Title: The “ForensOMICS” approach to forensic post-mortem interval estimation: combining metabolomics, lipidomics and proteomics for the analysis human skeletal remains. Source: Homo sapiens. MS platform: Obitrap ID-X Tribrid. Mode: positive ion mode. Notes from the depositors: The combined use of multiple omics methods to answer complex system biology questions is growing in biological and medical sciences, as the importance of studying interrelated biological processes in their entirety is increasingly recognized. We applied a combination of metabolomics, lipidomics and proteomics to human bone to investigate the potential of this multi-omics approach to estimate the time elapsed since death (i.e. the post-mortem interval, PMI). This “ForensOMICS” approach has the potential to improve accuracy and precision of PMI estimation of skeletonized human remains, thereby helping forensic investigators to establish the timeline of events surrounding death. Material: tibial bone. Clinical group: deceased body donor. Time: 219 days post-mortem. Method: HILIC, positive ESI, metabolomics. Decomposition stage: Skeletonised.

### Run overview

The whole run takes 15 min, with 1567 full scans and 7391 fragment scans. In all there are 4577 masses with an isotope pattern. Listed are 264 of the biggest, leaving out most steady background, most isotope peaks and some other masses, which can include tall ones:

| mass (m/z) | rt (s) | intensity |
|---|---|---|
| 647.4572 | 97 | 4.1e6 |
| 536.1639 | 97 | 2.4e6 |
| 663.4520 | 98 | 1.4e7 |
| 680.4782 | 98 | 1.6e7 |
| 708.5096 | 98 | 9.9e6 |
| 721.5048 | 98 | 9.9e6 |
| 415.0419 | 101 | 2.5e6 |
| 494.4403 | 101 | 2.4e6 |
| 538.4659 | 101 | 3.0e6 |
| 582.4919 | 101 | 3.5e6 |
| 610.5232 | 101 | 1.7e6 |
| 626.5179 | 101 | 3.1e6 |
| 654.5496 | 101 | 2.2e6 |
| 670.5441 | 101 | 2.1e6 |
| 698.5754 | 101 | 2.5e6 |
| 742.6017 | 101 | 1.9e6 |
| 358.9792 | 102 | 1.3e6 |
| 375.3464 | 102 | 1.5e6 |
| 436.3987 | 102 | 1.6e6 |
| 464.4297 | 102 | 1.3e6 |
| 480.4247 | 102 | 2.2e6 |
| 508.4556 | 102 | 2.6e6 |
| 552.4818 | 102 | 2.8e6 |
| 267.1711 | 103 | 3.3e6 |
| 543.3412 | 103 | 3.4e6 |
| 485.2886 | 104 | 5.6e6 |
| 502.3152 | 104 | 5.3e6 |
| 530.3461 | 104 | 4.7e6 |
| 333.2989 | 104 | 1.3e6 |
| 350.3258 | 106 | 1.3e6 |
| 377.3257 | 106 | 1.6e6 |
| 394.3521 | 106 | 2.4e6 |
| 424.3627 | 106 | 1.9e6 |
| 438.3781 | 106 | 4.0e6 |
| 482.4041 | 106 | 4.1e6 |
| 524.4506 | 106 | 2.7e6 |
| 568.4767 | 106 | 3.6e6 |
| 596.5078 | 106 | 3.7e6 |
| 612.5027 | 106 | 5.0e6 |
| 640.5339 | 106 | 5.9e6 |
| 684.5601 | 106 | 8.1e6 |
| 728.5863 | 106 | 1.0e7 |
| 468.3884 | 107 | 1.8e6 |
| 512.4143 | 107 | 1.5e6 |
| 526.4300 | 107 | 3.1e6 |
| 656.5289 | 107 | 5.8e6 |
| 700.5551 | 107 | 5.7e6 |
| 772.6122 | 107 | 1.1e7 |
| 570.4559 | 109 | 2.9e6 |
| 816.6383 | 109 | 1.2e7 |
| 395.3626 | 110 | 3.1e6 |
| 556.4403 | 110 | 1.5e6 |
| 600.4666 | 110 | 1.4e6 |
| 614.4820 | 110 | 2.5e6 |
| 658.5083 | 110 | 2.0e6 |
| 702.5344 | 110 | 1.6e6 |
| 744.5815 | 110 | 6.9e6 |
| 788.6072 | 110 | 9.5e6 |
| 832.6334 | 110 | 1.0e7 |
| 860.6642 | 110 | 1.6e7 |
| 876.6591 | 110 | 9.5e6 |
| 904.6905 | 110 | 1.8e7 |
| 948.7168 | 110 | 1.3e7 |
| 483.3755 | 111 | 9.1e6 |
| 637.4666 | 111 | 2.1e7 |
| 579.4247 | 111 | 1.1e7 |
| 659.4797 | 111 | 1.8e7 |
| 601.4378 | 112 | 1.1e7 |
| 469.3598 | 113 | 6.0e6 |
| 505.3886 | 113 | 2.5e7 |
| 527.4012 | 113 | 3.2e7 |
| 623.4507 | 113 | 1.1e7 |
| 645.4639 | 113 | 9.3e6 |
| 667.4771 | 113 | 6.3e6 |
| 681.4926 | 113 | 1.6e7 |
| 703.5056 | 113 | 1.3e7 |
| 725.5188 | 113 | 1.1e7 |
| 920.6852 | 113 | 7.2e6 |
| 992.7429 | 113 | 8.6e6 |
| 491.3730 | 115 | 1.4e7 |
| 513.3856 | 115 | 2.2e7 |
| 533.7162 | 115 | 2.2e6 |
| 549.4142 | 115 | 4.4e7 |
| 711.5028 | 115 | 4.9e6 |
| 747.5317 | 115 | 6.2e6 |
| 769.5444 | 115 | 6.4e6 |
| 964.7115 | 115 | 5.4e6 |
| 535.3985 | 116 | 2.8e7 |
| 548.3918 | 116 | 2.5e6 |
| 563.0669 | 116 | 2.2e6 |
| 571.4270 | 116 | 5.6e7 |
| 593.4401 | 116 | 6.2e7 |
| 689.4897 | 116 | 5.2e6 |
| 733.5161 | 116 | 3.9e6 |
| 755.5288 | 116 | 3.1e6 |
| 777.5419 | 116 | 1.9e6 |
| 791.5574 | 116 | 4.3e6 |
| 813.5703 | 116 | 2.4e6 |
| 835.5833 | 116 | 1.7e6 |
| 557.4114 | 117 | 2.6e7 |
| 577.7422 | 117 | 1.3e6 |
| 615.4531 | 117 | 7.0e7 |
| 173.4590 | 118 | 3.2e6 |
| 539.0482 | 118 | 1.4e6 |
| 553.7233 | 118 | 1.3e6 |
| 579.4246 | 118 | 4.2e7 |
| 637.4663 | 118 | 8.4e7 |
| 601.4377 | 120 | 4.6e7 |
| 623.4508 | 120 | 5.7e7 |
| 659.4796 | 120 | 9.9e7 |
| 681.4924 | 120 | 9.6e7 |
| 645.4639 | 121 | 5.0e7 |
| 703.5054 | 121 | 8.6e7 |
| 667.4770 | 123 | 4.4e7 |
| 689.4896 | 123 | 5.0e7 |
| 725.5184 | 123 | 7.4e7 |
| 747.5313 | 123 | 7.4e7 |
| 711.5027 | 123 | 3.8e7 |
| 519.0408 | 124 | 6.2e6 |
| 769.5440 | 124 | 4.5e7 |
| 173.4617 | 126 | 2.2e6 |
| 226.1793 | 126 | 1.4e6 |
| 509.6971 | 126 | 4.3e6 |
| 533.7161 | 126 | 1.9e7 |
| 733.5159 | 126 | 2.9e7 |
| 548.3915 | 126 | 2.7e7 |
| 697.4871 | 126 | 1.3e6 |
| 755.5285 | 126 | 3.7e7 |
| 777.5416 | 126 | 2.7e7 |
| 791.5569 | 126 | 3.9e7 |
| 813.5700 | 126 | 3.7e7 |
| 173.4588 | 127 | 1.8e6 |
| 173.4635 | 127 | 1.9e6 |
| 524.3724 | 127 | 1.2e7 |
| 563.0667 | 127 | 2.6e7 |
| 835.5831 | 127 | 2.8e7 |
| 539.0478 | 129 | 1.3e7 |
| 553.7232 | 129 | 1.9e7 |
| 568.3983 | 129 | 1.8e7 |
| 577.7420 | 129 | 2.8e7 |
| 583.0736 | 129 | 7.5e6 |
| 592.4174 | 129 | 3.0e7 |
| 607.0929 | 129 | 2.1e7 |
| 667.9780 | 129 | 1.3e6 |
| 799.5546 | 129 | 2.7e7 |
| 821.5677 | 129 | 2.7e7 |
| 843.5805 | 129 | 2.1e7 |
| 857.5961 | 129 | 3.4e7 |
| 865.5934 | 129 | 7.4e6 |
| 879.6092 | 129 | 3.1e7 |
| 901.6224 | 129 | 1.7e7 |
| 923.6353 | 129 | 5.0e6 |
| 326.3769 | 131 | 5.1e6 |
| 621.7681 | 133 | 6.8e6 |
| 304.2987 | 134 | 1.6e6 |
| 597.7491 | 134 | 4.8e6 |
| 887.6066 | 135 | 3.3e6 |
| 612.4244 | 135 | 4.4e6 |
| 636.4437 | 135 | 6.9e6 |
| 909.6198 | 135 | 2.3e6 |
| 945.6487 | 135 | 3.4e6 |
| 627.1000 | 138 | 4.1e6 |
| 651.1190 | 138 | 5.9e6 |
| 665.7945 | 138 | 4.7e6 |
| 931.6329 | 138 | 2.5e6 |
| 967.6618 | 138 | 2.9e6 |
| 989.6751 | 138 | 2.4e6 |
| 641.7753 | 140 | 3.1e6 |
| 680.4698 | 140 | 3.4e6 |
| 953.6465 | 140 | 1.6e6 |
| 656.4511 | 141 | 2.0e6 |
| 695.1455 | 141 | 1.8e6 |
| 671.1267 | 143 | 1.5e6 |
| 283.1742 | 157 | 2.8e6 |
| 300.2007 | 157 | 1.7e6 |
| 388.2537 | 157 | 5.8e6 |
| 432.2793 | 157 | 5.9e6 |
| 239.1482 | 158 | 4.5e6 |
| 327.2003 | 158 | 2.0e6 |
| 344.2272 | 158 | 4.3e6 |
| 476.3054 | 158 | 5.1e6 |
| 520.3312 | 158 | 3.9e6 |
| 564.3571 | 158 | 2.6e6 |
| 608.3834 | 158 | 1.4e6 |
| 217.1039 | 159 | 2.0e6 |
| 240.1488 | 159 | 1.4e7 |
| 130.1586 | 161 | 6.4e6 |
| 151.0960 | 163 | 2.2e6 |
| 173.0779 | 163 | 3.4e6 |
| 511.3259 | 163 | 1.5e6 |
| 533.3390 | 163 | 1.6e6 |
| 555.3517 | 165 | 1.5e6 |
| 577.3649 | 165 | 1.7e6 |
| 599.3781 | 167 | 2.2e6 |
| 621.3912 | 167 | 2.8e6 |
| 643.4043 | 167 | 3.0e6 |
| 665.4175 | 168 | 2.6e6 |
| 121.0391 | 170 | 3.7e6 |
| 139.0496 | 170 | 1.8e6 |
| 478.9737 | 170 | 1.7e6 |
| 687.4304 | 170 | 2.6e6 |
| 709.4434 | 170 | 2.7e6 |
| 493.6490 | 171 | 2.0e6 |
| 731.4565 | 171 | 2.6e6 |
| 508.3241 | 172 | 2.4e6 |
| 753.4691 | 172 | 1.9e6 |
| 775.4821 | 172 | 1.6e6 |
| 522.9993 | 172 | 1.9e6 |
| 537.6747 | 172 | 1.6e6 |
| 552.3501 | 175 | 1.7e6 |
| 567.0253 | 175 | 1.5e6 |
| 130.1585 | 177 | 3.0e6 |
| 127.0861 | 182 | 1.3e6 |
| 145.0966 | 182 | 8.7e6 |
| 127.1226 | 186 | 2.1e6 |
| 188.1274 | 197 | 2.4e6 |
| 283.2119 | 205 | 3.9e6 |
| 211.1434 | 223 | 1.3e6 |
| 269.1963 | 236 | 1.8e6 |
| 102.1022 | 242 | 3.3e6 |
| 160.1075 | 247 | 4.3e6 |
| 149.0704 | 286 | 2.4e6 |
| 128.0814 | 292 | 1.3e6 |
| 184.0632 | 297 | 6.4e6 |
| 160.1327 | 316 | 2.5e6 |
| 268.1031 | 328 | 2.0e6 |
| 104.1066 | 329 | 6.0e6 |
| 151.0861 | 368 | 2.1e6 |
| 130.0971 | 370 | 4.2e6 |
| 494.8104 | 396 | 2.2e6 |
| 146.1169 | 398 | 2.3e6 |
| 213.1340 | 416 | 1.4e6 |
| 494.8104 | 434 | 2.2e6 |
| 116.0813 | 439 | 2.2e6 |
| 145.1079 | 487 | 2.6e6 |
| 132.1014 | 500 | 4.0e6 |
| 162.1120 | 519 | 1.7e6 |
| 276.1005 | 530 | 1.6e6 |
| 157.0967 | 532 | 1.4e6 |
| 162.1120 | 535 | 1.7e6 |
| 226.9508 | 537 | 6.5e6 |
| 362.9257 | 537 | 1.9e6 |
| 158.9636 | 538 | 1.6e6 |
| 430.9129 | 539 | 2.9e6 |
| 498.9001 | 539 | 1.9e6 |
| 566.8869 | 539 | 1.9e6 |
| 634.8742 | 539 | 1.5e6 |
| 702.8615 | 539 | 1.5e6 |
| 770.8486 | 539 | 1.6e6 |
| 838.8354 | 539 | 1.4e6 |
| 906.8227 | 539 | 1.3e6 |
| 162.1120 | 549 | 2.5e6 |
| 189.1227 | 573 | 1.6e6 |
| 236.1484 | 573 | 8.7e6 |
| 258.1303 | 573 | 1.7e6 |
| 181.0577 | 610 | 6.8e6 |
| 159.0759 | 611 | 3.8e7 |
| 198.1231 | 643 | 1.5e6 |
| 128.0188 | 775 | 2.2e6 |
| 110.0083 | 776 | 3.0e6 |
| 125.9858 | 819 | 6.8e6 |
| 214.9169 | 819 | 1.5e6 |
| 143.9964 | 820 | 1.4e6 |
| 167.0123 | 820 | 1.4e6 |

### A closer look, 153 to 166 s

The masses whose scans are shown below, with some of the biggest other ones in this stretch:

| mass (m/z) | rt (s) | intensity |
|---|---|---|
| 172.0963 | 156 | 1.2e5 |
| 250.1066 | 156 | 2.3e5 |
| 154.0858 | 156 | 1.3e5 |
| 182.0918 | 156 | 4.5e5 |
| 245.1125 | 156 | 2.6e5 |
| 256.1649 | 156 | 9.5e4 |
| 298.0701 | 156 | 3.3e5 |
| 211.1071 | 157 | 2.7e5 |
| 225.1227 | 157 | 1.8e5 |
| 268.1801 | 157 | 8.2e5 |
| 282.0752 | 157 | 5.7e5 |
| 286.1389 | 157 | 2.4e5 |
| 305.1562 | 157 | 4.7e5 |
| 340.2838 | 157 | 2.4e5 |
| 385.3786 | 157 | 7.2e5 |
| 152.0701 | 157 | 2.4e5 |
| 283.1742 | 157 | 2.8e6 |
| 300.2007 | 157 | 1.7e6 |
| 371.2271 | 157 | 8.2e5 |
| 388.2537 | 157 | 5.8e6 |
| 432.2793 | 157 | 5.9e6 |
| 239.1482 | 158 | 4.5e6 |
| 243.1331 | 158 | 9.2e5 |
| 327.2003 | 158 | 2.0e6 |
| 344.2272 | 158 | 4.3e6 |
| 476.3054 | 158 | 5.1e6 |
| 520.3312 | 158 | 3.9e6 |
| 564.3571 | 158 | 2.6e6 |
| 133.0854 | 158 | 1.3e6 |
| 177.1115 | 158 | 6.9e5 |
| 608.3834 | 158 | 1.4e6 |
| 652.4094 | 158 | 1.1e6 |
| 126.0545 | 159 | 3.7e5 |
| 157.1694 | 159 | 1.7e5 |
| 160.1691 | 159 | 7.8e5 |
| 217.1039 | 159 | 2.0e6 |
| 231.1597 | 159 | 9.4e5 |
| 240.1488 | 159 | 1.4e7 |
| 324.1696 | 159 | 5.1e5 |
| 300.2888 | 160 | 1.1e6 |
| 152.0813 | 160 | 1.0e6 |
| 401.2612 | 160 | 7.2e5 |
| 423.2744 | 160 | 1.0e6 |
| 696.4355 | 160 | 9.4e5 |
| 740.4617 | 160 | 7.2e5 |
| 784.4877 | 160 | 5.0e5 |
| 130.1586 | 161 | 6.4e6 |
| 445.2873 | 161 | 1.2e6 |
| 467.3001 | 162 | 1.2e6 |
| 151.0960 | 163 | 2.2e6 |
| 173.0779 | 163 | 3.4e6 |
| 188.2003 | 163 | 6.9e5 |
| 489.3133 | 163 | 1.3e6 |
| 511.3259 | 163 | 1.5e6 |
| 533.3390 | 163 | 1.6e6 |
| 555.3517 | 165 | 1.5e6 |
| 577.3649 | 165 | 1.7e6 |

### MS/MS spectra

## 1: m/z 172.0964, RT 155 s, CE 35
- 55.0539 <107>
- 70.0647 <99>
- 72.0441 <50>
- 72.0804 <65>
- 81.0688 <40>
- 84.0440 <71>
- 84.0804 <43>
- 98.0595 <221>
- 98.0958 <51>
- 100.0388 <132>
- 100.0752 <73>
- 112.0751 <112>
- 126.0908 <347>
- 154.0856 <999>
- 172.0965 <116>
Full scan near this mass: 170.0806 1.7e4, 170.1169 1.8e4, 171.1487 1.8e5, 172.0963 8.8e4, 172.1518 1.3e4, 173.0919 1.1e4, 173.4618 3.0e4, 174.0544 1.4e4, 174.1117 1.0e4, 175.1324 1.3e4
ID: Likely formula C8H13NO3 ([M+H]+, ion C8H14NO3+). Confidence 0.94.
Chance of each structure for C8H13NO3 [M+H]+: 4-oxo-4-pyrrolidin-1-ylbutanoic acid, O=C(O)CCC(=O)N1CCCC1, p=16% | 4-(2-oxopyrrolidin-1-yl)butanoic acid, O=C(O)CCCN1CCCC1=O, p=4% | something else, p=80%
Peak assignments: m/z 55.0539 C4H7+ | m/z 70.0647 C4H8N+ | m/z 72.0441 C3H6NO+ | m/z 72.0804 C4H10N+ | m/z 81.0688 C6H9+ (loss of C2H5NO3) | m/z 84.0440 C4H6NO+ (loss of C4H8O2) | m/z 84.0804 C5H10N+ (loss of C3H4O3) | m/z 98.0595 C5H8NO+ (loss of C3H6O2) | m/z 98.0958 C6H12N+ (loss of C2H2O3) | m/z 100.0388 C4H6NO2+ (loss of C4H8O) | m/z 100.0752 C5H10NO+ (loss of C3H4O2) | m/z 112.0751 C6H10NO+ (loss of C2H4O2) | m/z 126.0908 C7H12NO+ (loss of CH2O2) | m/z 154.0856 C8H12NO2+ (loss of H2O) | m/z 172.0965 C8H14NO3+ precursor

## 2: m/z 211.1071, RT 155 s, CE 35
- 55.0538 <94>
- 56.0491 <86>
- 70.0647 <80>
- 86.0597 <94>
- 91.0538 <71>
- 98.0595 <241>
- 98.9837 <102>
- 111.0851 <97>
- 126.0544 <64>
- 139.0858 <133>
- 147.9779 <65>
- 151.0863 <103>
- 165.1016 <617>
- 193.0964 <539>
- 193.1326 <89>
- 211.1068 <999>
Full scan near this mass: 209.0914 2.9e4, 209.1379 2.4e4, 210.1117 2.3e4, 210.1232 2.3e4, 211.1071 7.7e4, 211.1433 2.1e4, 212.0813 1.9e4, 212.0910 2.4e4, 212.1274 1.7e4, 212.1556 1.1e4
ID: The ion is C10H15N2O3+. Confidence 0.99.
Chance of each structure: Pelopurin A, O=C1C2CCCN2C(=O)C2(O)CCCN12 as [M+H]+, p=18% | 5-oxo-5-[(2-oxopiperidin-3-yl)amino]pentanoic acid, O=C(O)CCCC(=O)NC1CCCNC1=O as [M+H-H2O]+, p=5% | something else, p=77%
Peak assignments: m/z 55.0538 C4H7+ | m/z 56.0491 C3H6N+ | m/z 70.0647 C4H8N+ | m/z 86.0597 C4H8NO+ | m/z 91.0538 C7H7+ | m/z 98.0595 C5H8NO+ | m/z 126.0544 C6H8NO2+ (loss of C4H7NO) | m/z 139.0858 C7H11N2O+ (loss of C3H4O2) | m/z 151.0863 C8H11N2O+ (loss of C2H4O2) | m/z 165.1016 C9H13N2O+ (loss of CH2O2) | m/z 193.0964 C10H13N2O2+ (loss of H2O) | m/z 211.1068 C10H15N2O3+ precursor

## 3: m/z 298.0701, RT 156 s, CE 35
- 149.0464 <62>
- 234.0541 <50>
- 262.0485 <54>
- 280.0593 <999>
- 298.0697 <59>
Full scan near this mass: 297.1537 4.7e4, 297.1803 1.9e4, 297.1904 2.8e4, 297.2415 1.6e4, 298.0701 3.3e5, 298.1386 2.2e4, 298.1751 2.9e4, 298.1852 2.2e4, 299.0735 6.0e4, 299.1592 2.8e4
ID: Likely formula C16H11NO5 ([M+H]+, ion C16H12NO5+). Confidence 0.86.
Peak assignments: m/z 234.0541 C15H8NO2+ (loss of CH2O2 + H2O) | m/z 280.0593 C16H10NO4+ (loss of H2O) | m/z 298.0697 C16H12NO5+ precursor

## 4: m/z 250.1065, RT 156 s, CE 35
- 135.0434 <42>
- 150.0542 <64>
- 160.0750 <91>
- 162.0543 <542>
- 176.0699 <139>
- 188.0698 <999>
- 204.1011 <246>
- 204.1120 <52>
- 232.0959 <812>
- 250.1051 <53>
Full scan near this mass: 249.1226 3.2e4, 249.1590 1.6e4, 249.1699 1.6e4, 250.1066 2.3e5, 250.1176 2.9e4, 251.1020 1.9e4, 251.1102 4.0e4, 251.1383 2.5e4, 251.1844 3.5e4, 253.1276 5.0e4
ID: Likely formula C13H15NO4 ([M+H]+, ion C13H16NO4+). Confidence 0.98.
Chance of each structure for C13H15NO4 [M+H]+: 5-(3-oxo-4H-1,4-benzoxazin-6-yl)pentanoic acid, O=C(O)CCCCc1ccc2c(c1)NC(=O)CO2, p=37% | 5-(3-methyl-2-oxo-1,3-benzoxazol-5-yl)pentanoic acid, Cn1c(=O)oc2ccc(CCCCC(=O)O)cc21, p=6% | 5-(3-methyl-2-oxo-1,3-benzoxazol-6-yl)pentanoic acid, Cn1c(=O)oc2cc(CCCCC(=O)O)ccc21, p=4% | something else, p=53%
Peak assignments: m/z 135.0434 C8H7O2+ | m/z 150.0542 C8H8NO2+ | m/z 160.0750 C10H10NO+ (loss of C3H6O3) | m/z 162.0543 C9H8NO2+ (loss of C4H8O2) | m/z 176.0699 C10H10NO2+ (loss of C3H6O2) | m/z 188.0698 C11H10NO2+ (loss of C2H6O2) | m/z 204.1011 C12H14NO2+ (loss of CH2O2) | m/z 232.0959 C13H14NO3+ (loss of H2O) | m/z 250.1051 C13H16NO4+ precursor

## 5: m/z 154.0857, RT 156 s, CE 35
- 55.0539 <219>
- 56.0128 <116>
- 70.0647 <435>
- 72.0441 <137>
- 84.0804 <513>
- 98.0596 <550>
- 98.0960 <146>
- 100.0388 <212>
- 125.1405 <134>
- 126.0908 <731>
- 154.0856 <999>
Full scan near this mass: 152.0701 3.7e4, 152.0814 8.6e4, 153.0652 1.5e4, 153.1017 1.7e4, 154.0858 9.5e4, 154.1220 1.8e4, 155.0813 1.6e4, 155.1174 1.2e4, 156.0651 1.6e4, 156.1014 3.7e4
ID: Comes out with scan 1, and together they fit one molecule, C8H13NO3, as [M+H]+ there and [M+H-H2O]+ here. So this ion is probably C8H12NO2+.
Peak assignments: m/z 55.0539 C4H7+ (loss of C4H5NO2) | m/z 56.0128 C2H2NO+ (loss of C6H10O) | m/z 70.0647 C4H8N+ (loss of C4H4O2) | m/z 72.0441 C3H6NO+ (loss of C5H6O) | m/z 84.0804 C5H10N+ (loss of C3H2O2) | m/z 98.0596 C5H8NO+ (loss of C3H4O) | m/z 98.0960 C6H12N+ (loss of C2O2) | m/z 100.0388 C4H6NO2+ (loss of C4H6) | m/z 126.0908 C7H12NO+ (loss of CO) | m/z 154.0856 C8H12NO2+ precursor

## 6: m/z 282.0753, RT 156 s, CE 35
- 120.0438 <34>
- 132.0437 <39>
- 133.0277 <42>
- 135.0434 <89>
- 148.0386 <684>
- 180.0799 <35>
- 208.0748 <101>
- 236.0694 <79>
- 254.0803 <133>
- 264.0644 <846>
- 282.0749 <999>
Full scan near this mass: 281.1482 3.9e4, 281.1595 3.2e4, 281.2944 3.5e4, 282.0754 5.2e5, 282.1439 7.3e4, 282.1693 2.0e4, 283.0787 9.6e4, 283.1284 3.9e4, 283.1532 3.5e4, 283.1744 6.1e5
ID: Likely formula C16H11NO4 ([M+H]+, ion C16H12NO4+). Confidence 0.87.
Peak assignments: m/z 120.0438 C7H6NO+ | m/z 132.0437 C8H6NO+ | m/z 133.0277 C8H5O2+ | m/z 135.0434 C8H7O2+ | m/z 148.0386 C8H6NO2+ | m/z 180.0799 C13H10N+ | m/z 208.0748 C14H10NO+ (loss of C2H2O3) | m/z 236.0694 C15H10NO2+ (loss of CH2O2) | m/z 254.0803 C15H12NO3+ (loss of CO) | m/z 264.0644 C16H10NO3+ (loss of H2O) | m/z 282.0749 C16H12NO4+ precursor

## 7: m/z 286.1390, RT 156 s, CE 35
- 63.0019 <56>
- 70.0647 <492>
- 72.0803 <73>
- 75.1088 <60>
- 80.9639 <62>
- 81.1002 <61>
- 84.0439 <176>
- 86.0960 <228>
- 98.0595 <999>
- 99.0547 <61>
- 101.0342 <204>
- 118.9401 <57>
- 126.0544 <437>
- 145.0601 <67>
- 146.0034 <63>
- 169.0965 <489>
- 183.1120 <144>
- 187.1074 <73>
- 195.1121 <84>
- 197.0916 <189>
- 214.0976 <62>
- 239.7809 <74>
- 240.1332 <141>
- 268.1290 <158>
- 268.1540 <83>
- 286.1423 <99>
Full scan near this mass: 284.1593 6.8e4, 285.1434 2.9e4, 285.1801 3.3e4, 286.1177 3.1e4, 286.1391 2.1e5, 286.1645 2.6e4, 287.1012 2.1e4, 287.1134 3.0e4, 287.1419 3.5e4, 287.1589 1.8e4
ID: Likely formula C12H19N3O5 ([M+H]+, ion C12H20N3O5+). Confidence 0.95. Likely class: Carboxylic acids and derivatives.
Chance of each structure for C12H19N3O5 [M+H]+: CC(NC(=O)C(C)NC(=O)C1CCCN1C=O)C(=O)O (in silico), p=22% | something else, p=78%
Peak assignments: m/z 70.0647 C4H8N+ | m/z 72.0803 C4H10N+ | m/z 84.0439 C4H6NO+ | m/z 86.0960 C5H12N+ | m/z 98.0595 C5H8NO+ | m/z 99.0547 C4H7N2O+ | m/z 101.0342 C3H5N2O2+ | m/z 126.0544 C6H8NO2+ | m/z 145.0601 C5H9N2O3+ | m/z 169.0965 C8H13N2O2+ | m/z 183.1120 C9H15N2O2+ | m/z 187.1074 C8H15N2O3+ (loss of C4H5NO2) | m/z 195.1121 C10H15N2O2+ (loss of C2H5NO3) | m/z 197.0916 C9H13N2O3+ (loss of C3H7NO2) | m/z 240.1332 C11H18N3O3+ (loss of CH2O2)

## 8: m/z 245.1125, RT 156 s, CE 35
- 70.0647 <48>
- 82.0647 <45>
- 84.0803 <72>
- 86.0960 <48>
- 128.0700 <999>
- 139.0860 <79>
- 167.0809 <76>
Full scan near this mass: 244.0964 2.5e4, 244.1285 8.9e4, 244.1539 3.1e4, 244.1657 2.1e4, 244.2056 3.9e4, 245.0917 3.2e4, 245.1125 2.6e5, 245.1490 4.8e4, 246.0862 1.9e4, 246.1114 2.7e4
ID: Likely formula C10H16N2O5 ([M+H]+, ion C10H17N2O5+). Confidence 0.97. Likely class: Carboxylic acids and derivatives.
Peak assignments: m/z 70.0647 C4H8N+ | m/z 82.0647 C5H8N+ | m/z 84.0803 C5H10N+ | m/z 86.0960 C5H12N+ | m/z 128.0700 C6H10NO2+ | m/z 139.0860 C7H11N2O+ | m/z 167.0809 C8H11N2O2+ (loss of C2H6O3)

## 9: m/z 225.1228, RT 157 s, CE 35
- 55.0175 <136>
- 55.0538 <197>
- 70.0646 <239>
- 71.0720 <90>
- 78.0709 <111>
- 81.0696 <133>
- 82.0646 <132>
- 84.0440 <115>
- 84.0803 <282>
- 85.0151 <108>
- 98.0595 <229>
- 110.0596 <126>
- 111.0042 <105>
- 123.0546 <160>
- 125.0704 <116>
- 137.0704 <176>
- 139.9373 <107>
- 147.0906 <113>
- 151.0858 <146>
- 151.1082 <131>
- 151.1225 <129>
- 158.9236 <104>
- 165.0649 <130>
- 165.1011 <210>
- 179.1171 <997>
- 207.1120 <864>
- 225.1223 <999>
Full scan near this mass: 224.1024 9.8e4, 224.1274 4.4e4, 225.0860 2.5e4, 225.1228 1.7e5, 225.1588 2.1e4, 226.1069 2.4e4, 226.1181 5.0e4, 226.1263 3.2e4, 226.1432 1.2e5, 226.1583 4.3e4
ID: Likely formula C11H16N2O3 ([M+H]+, ion C11H17N2O3+). Confidence 0.84.
Peak assignments: m/z 55.0175 C3H3O+ | m/z 55.0538 C4H7+ | m/z 70.0646 C4H8N+ | m/z 81.0696 C6H9+ | m/z 82.0646 C5H8N+ | m/z 84.0440 C4H6NO+ | m/z 84.0803 C5H10N+ | m/z 98.0595 C5H8NO+ | m/z 110.0596 C6H8NO+ | m/z 123.0546 C6H7N2O+ | m/z 125.0704 C6H9N2O+ | m/z 137.0704 C7H9N2O+ (loss of C4H8O2) | m/z 147.0906 C9H11N2+ (loss of C2H6O3) | m/z 151.0858 C8H11N2O+ (loss of C3H6O2) | m/z 151.1225 C9H15N2+ (loss of C2H2O3) | m/z 165.0649 C8H9N2O2+ (loss of C3H8O) | m/z 165.1011 C9H13N2O+ (loss of C2H4O2) | m/z 179.1171 C10H15N2O+ (loss of CH2O2) | m/z 207.1120 C11H15N2O2+ (loss of H2O) | m/z 225.1223 C11H17N2O3+ precursor

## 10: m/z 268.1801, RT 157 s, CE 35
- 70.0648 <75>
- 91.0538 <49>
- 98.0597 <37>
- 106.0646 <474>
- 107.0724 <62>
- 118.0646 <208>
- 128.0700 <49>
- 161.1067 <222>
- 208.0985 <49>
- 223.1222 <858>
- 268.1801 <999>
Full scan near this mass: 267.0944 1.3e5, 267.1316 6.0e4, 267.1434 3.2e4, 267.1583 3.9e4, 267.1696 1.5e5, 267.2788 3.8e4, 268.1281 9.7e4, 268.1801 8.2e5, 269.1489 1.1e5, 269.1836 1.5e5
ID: Likely formula C17H21N3 ([M+H]+, ion C17H22N3+). Confidence 0.93.
Peak assignments: m/z 70.0648 C4H8N+ | m/z 91.0538 C7H7+ | m/z 106.0646 C7H8N+ | m/z 118.0646 C8H8N+ | m/z 161.1067 C10H13N2+ | m/z 223.1222 C15H15N2+ (loss of C2H7N) | m/z 268.1801 C17H22N3+ precursor

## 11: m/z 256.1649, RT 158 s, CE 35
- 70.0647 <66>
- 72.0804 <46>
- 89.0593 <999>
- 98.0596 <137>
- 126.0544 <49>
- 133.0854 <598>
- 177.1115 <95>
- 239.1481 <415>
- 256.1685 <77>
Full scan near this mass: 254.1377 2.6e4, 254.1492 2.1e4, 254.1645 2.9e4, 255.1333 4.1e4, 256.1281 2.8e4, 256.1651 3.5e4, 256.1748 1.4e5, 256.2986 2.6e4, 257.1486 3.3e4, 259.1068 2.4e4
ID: The ion is C12H22N3O3+. Another ion of the same compound would help confirm this. Confidence 0.95.
Peak assignments: m/z 70.0647 C4H8N+ | m/z 72.0804 C4H10N+ | m/z 98.0596 C5H8NO+ | m/z 126.0544 C6H8NO2+

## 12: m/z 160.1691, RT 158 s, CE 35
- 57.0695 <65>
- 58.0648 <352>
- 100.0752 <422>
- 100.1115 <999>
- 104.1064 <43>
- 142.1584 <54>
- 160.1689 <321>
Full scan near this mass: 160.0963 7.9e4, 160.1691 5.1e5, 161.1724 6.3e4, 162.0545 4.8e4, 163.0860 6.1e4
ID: Likely formula C9H21NO ([M+H]+, ion C9H22NO+). Confidence 0.98.
Chance of each structure for C9H21NO [M+H]+: 4-[butyl(methyl)amino]butan-2-ol, CCCCN(C)CCC(C)O (in silico), p=15% | something else, p=85%
Peak assignments: m/z 57.0695 C4H9+ | m/z 58.0648 C3H8N+ | m/z 100.1115 C6H14N+ (loss of C3H8O) | m/z 104.1064 C5H14NO+ (loss of C4H8) | m/z 142.1584 C9H20N+ (loss of H2O) | m/z 160.1689 C9H22NO+ precursor

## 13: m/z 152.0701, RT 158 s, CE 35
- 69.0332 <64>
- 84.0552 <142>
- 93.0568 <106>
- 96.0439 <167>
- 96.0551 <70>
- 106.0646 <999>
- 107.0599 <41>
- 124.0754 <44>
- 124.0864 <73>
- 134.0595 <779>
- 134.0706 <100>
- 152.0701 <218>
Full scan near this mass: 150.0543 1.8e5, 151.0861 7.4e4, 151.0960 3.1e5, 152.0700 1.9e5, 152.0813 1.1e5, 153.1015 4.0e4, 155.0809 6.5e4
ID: Likely formula C8H9NO2 ([M+H]+, ion C8H10NO2+). Confidence 0.76.
Peak assignments: m/z 69.0332 C4H5O+ (loss of C4H5NO) | m/z 93.0568 C6H7N+• | m/z 96.0439 C5H6NO+ (loss of C3H4O) | m/z 106.0646 C7H8N+ (loss of CH2O2) | m/z 124.0754 C7H10NO+ (loss of CO) | m/z 134.0595 C8H8NO+ (loss of H2O) | m/z 152.0701 C8H10NO2+ precursor

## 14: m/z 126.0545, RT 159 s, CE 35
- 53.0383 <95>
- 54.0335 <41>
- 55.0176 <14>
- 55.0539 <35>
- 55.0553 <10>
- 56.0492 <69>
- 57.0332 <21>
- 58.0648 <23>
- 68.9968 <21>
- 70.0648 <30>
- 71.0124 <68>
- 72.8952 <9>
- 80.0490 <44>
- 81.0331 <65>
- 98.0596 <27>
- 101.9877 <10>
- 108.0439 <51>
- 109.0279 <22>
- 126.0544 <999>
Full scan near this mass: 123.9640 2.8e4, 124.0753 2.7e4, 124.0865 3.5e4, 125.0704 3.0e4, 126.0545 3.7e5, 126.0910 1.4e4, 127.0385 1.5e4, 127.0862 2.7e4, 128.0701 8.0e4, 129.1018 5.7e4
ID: The ion is C6H8NO2+. Confidence 1.00.
Peak assignments: m/z 53.0383 C4H5+ (loss of C2H3NO2) | m/z 54.0335 C3H4N+ (loss of C3H4O2) | m/z 55.0176 C3H3O+ (loss of C3H5NO) | m/z 55.0539 C4H7+ (loss of C2HNO2) | m/z 56.0492 C3H6N+ (loss of C3H2O2) | m/z 57.0332 C3H5O+ (loss of C3H3NO) | m/z 68.9968 C3HO2+ (loss of C3H7N) | m/z 70.0648 C4H8N+ (loss of C2O2) | m/z 71.0124 C3H3O2+ (loss of C3H5N) | m/z 80.0490 C5H6N+ (loss of CH2O2) | m/z 81.0331 C5H5O+ (loss of CH3NO) | m/z 98.0596 C5H8NO+ (loss of CO) | m/z 108.0439 C6H6NO+ (loss of H2O) | m/z 109.0279 C6H5O2+ (loss of NH3) | m/z 126.0544 C6H8NO2+ precursor

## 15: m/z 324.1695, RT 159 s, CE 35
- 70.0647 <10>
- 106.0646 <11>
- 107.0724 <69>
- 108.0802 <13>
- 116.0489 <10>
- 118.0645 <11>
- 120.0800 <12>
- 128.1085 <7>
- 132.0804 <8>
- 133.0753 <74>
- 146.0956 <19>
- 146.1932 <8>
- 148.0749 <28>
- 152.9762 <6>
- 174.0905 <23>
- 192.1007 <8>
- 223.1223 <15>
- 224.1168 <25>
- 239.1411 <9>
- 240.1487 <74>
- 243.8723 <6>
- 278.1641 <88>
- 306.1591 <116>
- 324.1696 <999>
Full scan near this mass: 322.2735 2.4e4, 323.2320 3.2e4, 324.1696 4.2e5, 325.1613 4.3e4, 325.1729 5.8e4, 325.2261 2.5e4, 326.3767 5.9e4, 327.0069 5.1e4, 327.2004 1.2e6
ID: Likely formula C19H21N3O2 ([M+H]+, ion C19H22N3O2+). Confidence 0.85.
Peak assignments: m/z 70.0647 C4H8N+ | m/z 106.0646 C7H8N+ | m/z 107.0724 C7H9N+• | m/z 108.0802 C7H10N+ | m/z 116.0489 C8H6N+ | m/z 118.0645 C8H8N+ | m/z 120.0800 C8H10N+ | m/z 132.0804 C9H10N+ | m/z 133.0753 C8H9N2+ | m/z 146.0956 C10H12N+ | m/z 148.0749 C9H10NO+ | m/z 174.0905 C11H12NO+ | m/z 192.1007 C11H14NO2+ | m/z 223.1223 C15H15N2+ | m/z 224.1168 C14H14N3+ | m/z 239.1411 C17H19O+ (loss of C2H3N3O) | m/z 240.1487 C15H18N3+ (loss of C4H4O2) | m/z 278.1641 C18H20N3+ (loss of CH2O2) | m/z 306.1591 C19H20N3O+ (loss of H2O) | m/z 324.1696 C19H22N3O2+ precursor

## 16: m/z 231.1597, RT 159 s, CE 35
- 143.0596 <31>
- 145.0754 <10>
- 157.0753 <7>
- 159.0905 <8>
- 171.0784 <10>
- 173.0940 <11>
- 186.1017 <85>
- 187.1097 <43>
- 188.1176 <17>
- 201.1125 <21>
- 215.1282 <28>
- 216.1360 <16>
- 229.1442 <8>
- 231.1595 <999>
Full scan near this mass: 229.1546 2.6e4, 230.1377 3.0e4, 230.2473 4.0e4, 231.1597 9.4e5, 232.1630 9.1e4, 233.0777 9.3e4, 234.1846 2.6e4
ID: Likely formula C13H18N4 ([M+H]+, ion C13H19N4+). Confidence 0.99.
Peak assignments: m/z 143.0596 C9H7N2+ (loss of C4H12N2) | m/z 145.0754 C9H9N2+ (loss of C4H10N2) | m/z 157.0753 C10H9N2+ (loss of C3H10N2) | m/z 159.0905 C10H11N2+ (loss of C3H8N2) | m/z 171.0784 C10H9N3+• | m/z 173.0940 C10H11N3+• | m/z 186.1017 C11H12N3+ (loss of C2H7N) | m/z 187.1097 C11H13N3+• | m/z 188.1176 C11H14N3+ (loss of C2H5N) | m/z 201.1125 C11H13N4+ (loss of C2H6) | m/z 215.1282 C12H15N4+ (loss of CH4) | m/z 216.1360 C12H16N4+• | m/z 231.1595 C13H19N4+ precursor

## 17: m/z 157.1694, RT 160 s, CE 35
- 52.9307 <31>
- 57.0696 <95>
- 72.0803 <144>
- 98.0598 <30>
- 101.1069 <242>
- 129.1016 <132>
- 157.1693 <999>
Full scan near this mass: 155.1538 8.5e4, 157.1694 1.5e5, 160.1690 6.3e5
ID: Likely formula C9H20N2 ([M+H]+, ion C9H21N2+). Confidence 0.94.
Peak assignments: m/z 57.0696 C4H9+ | m/z 72.0803 C4H10N+ (loss of C5H11N) | m/z 101.1069 C5H13N2+ (loss of C4H8) | m/z 157.1693 C9H21N2+ precursor

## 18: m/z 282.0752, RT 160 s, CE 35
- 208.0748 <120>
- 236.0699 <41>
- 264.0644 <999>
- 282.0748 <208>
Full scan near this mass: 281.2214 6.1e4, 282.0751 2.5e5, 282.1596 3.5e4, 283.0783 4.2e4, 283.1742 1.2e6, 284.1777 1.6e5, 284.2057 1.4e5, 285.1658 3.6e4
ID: Likely formula C16H11NO4 ([M+H]+, ion C16H12NO4+). Confidence 0.96.
Peak assignments: m/z 208.0748 C14H10NO+ (loss of C2H2O3) | m/z 236.0699 C15H10NO2+ (loss of CH2O2) | m/z 264.0644 C16H10NO3+ (loss of H2O) | m/z 282.0748 C16H12NO4+ precursor

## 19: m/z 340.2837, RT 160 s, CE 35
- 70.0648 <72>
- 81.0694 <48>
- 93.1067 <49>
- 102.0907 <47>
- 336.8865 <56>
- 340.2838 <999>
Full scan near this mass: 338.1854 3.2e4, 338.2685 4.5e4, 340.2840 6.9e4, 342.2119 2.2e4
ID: The ion is C20H38NO3+. Confidence 0.95.
Chance of each structure for C20H37NO3 [M+H]+: CC(=O)CCCCCCCCCCC1CCC(OC(C)=O)C(C)N1, p=28% | something else, p=72%
Peak assignments: m/z 70.0648 C4H8N+ | m/z 81.0694 C6H9+ | m/z 102.0907 C5H12NO+ | m/z 340.2838 C20H38NO3+ precursor

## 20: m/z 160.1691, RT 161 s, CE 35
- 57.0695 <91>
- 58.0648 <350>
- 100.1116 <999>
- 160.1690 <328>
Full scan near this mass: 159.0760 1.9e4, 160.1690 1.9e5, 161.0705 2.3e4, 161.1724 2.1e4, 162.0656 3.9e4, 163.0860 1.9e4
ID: Likely formula C9H21NO ([M+H]+, ion C9H22NO+). Confidence 0.98.
Chance of each structure for C9H21NO [M+H]+: 4-[butyl(methyl)amino]butan-2-ol, CCCCN(C)CCC(C)O (in silico), p=15% | something else, p=85%
Peak assignments: m/z 57.0695 C4H9+ | m/z 58.0648 C3H8N+ | m/z 100.1116 C6H14N+ (loss of C3H8O) | m/z 160.1690 C9H22NO+ precursor

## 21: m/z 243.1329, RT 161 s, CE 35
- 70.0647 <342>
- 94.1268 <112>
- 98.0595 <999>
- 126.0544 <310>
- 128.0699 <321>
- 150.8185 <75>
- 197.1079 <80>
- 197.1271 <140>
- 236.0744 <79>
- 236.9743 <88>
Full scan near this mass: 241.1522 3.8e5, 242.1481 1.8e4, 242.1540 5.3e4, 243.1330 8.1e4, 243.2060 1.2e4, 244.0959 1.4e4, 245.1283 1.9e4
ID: Likely formula C11H18N2O4 ([M+H]+, ion C11H19N2O4+). Confidence 0.95.
Chance of each structure for C11H18N2O4 [M+H]+: CC(C)C(NC(=O)CN1CCCC1=O)C(=O)O, p=8% | CC(C)C(NC(=O)C1CCCN1C=O)C(=O)O (in silico), p=5% | something else, p=87%
Peak assignments: m/z 70.0647 C4H8N+ | m/z 98.0595 C5H8NO+ | m/z 126.0544 C6H8NO2+ | m/z 128.0699 C6H10NO2+ | m/z 197.1271 C10H17N2O2+ (loss of CH2O2)

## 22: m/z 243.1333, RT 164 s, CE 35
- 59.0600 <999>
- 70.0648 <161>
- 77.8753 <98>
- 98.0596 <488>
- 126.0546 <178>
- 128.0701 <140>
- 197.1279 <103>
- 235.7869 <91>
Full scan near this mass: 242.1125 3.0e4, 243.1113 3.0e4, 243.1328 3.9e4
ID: Likely formula C11H18N2O4 ([M+H]+, ion C11H19N2O4+). Confidence 0.92. Likely class: Carboxylic acids and derivatives.
Chance of each structure for C11H18N2O4 [M+H]+: CC(C)C(NC(=O)C1CCCN1C=O)C(=O)O (in silico), p=8% | CC(C)C(NC(=O)CN1CCCC1=O)C(=O)O, p=5% | something else, p=87%
Peak assignments: m/z 59.0600 C2H7N2+ | m/z 70.0648 C4H8N+ | m/z 98.0596 C5H8NO+ | m/z 126.0546 C6H8NO2+ | m/z 128.0701 C6H10NO2+ | m/z 197.1279 C10H17N2O2+ (loss of CH2O2)

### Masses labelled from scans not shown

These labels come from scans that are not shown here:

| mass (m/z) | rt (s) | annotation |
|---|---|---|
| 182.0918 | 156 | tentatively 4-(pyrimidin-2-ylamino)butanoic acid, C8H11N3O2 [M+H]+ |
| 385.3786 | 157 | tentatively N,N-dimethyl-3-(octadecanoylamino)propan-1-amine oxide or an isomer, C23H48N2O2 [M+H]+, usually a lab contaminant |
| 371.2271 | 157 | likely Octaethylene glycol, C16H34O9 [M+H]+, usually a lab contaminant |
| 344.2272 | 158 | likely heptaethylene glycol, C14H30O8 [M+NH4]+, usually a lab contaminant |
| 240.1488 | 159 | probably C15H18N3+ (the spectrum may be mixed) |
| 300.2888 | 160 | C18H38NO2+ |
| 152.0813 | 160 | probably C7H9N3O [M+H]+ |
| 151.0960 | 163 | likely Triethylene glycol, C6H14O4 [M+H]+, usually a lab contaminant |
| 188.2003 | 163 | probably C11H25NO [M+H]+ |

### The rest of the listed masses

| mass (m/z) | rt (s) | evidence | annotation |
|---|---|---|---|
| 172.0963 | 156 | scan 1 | probably C8H13NO3 [M+H]+ |
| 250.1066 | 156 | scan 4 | probably C13H15NO4 [M+H]+ |
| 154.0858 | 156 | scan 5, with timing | probably [M+H-H2O]+ of the molecule that gives 172.0963 (C8H13NO3) |
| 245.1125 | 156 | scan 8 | probably C10H16N2O5 [M+H]+ |
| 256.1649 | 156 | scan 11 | probably C12H22N3O3+ |
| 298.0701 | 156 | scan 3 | probably C16H11NO5 [M+H]+ |
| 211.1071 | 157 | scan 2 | C10H15N2O3+ |
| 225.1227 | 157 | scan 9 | probably C11H16N2O3 [M+H]+ |
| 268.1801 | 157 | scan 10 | probably C17H21N3 [M+H]+ |
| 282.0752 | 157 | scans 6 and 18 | probably C16H11NO4 [M+H]+ |
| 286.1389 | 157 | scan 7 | probably C12H19N3O5 [M+H]+ |
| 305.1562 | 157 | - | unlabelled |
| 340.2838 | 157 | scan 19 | C20H38NO3+ |
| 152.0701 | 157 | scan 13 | probably C8H9NO2 [M+H]+ |
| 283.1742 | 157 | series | probably a PEG-type polymer or detergent, in a series 44.026 Da apart in neutral mass |
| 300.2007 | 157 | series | probably a PEG-type polymer or detergent, in a series 44.026 Da apart in neutral mass |
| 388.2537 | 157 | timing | probably [M+NH4]+ of the molecule that gives 371.2271 (likely Octaethylene glycol), usually a lab contaminant |
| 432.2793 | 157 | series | probably a PEG-type polymer or detergent, in a series 44.026 Da apart in neutral mass |
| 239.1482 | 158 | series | probably a PEG-type polymer or detergent, in a series 44.026 Da apart in neutral mass |
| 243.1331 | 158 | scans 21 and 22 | probably C11H18N2O4 [M+H]+ |
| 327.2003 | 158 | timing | probably [M+H]+ of the molecule that gives 344.2272 (likely heptaethylene glycol), usually a lab contaminant |
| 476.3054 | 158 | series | probably a PEG-type polymer or detergent, in a series 44.026 Da apart in neutral mass |
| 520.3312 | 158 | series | probably a PEG-type polymer or detergent, in a series 44.026 Da apart in neutral mass |
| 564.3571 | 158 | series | probably a PEG-type polymer or detergent, in a series 44.026 Da apart in neutral mass |
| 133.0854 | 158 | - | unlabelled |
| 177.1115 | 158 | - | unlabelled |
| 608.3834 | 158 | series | probably a PEG-type polymer or detergent, in a series 44.026 Da apart in neutral mass |
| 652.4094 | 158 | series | probably a PEG-type polymer or detergent, in a series 44.026 Da apart in neutral mass |
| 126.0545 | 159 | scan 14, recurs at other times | C6H8NO2+ (perhaps background, or a peak's tail) |
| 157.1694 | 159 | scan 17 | probably C9H20N2 [M+H]+ |
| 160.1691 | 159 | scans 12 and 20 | probably C9H21NO [M+H]+ |
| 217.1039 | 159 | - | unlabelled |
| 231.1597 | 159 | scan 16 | probably C13H18N4 [M+H]+ |
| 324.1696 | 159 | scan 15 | probably C19H21N3O2 [M+H]+ |
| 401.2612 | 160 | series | probably a PEG-type polymer or detergent, in a series 44.026 Da apart in neutral mass |
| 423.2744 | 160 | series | probably a PEG-type polymer or detergent, in a series 44.026 Da apart in neutral mass |
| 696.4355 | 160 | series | probably a PEG-type polymer or detergent, in a series 44.026 Da apart in neutral mass |
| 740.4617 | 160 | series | probably a PEG-type polymer or detergent, in a series 44.026 Da apart in neutral mass |
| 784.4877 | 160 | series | probably a PEG-type polymer or detergent, in a series 44.026 Da apart in neutral mass |
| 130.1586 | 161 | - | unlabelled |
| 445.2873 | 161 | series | probably a PEG-type polymer or detergent, in a series 44.026 Da apart in neutral mass |
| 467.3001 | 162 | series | probably a PEG-type polymer or detergent, in a series 44.026 Da apart in neutral mass |
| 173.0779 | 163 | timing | probably [M+Na]+ of the molecule that gives 151.0960 (likely Triethylene glycol), usually a lab contaminant |
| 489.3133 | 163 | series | probably a PEG-type polymer or detergent, in a series 44.026 Da apart in neutral mass |
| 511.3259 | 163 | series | probably a PEG-type polymer or detergent, in a series 44.026 Da apart in neutral mass |
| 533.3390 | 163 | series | probably a PEG-type polymer or detergent, in a series 44.026 Da apart in neutral mass |
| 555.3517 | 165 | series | probably a PEG-type polymer or detergent, in a series 44.026 Da apart in neutral mass |
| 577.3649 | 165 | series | probably a PEG-type polymer or detergent, in a series 44.026 Da apart in neutral mass |

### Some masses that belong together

- At 156 s, 2 masses probably come from one molecule, C8H13NO3: 172.0963 [M+H]+ and 154.0858 [M+H-H2O]+.
- At 157 s, 2 masses probably come from one molecule, likely Octaethylene glycol (C16H34O9), usually a lab contaminant: 371.2271 [M+H]+ and 388.2537 [M+NH4]+.
- At 158 s, 2 masses probably come from one molecule, likely heptaethylene glycol (C14H30O8), usually a lab contaminant: 344.2272 [M+NH4]+ and 327.2003 [M+H]+.
- At 163 s, 2 masses probably come from one molecule, likely Triethylene glycol (C6H14O4), usually a lab contaminant: 151.0960 [M+H]+ and 173.0779 [M+Na]+.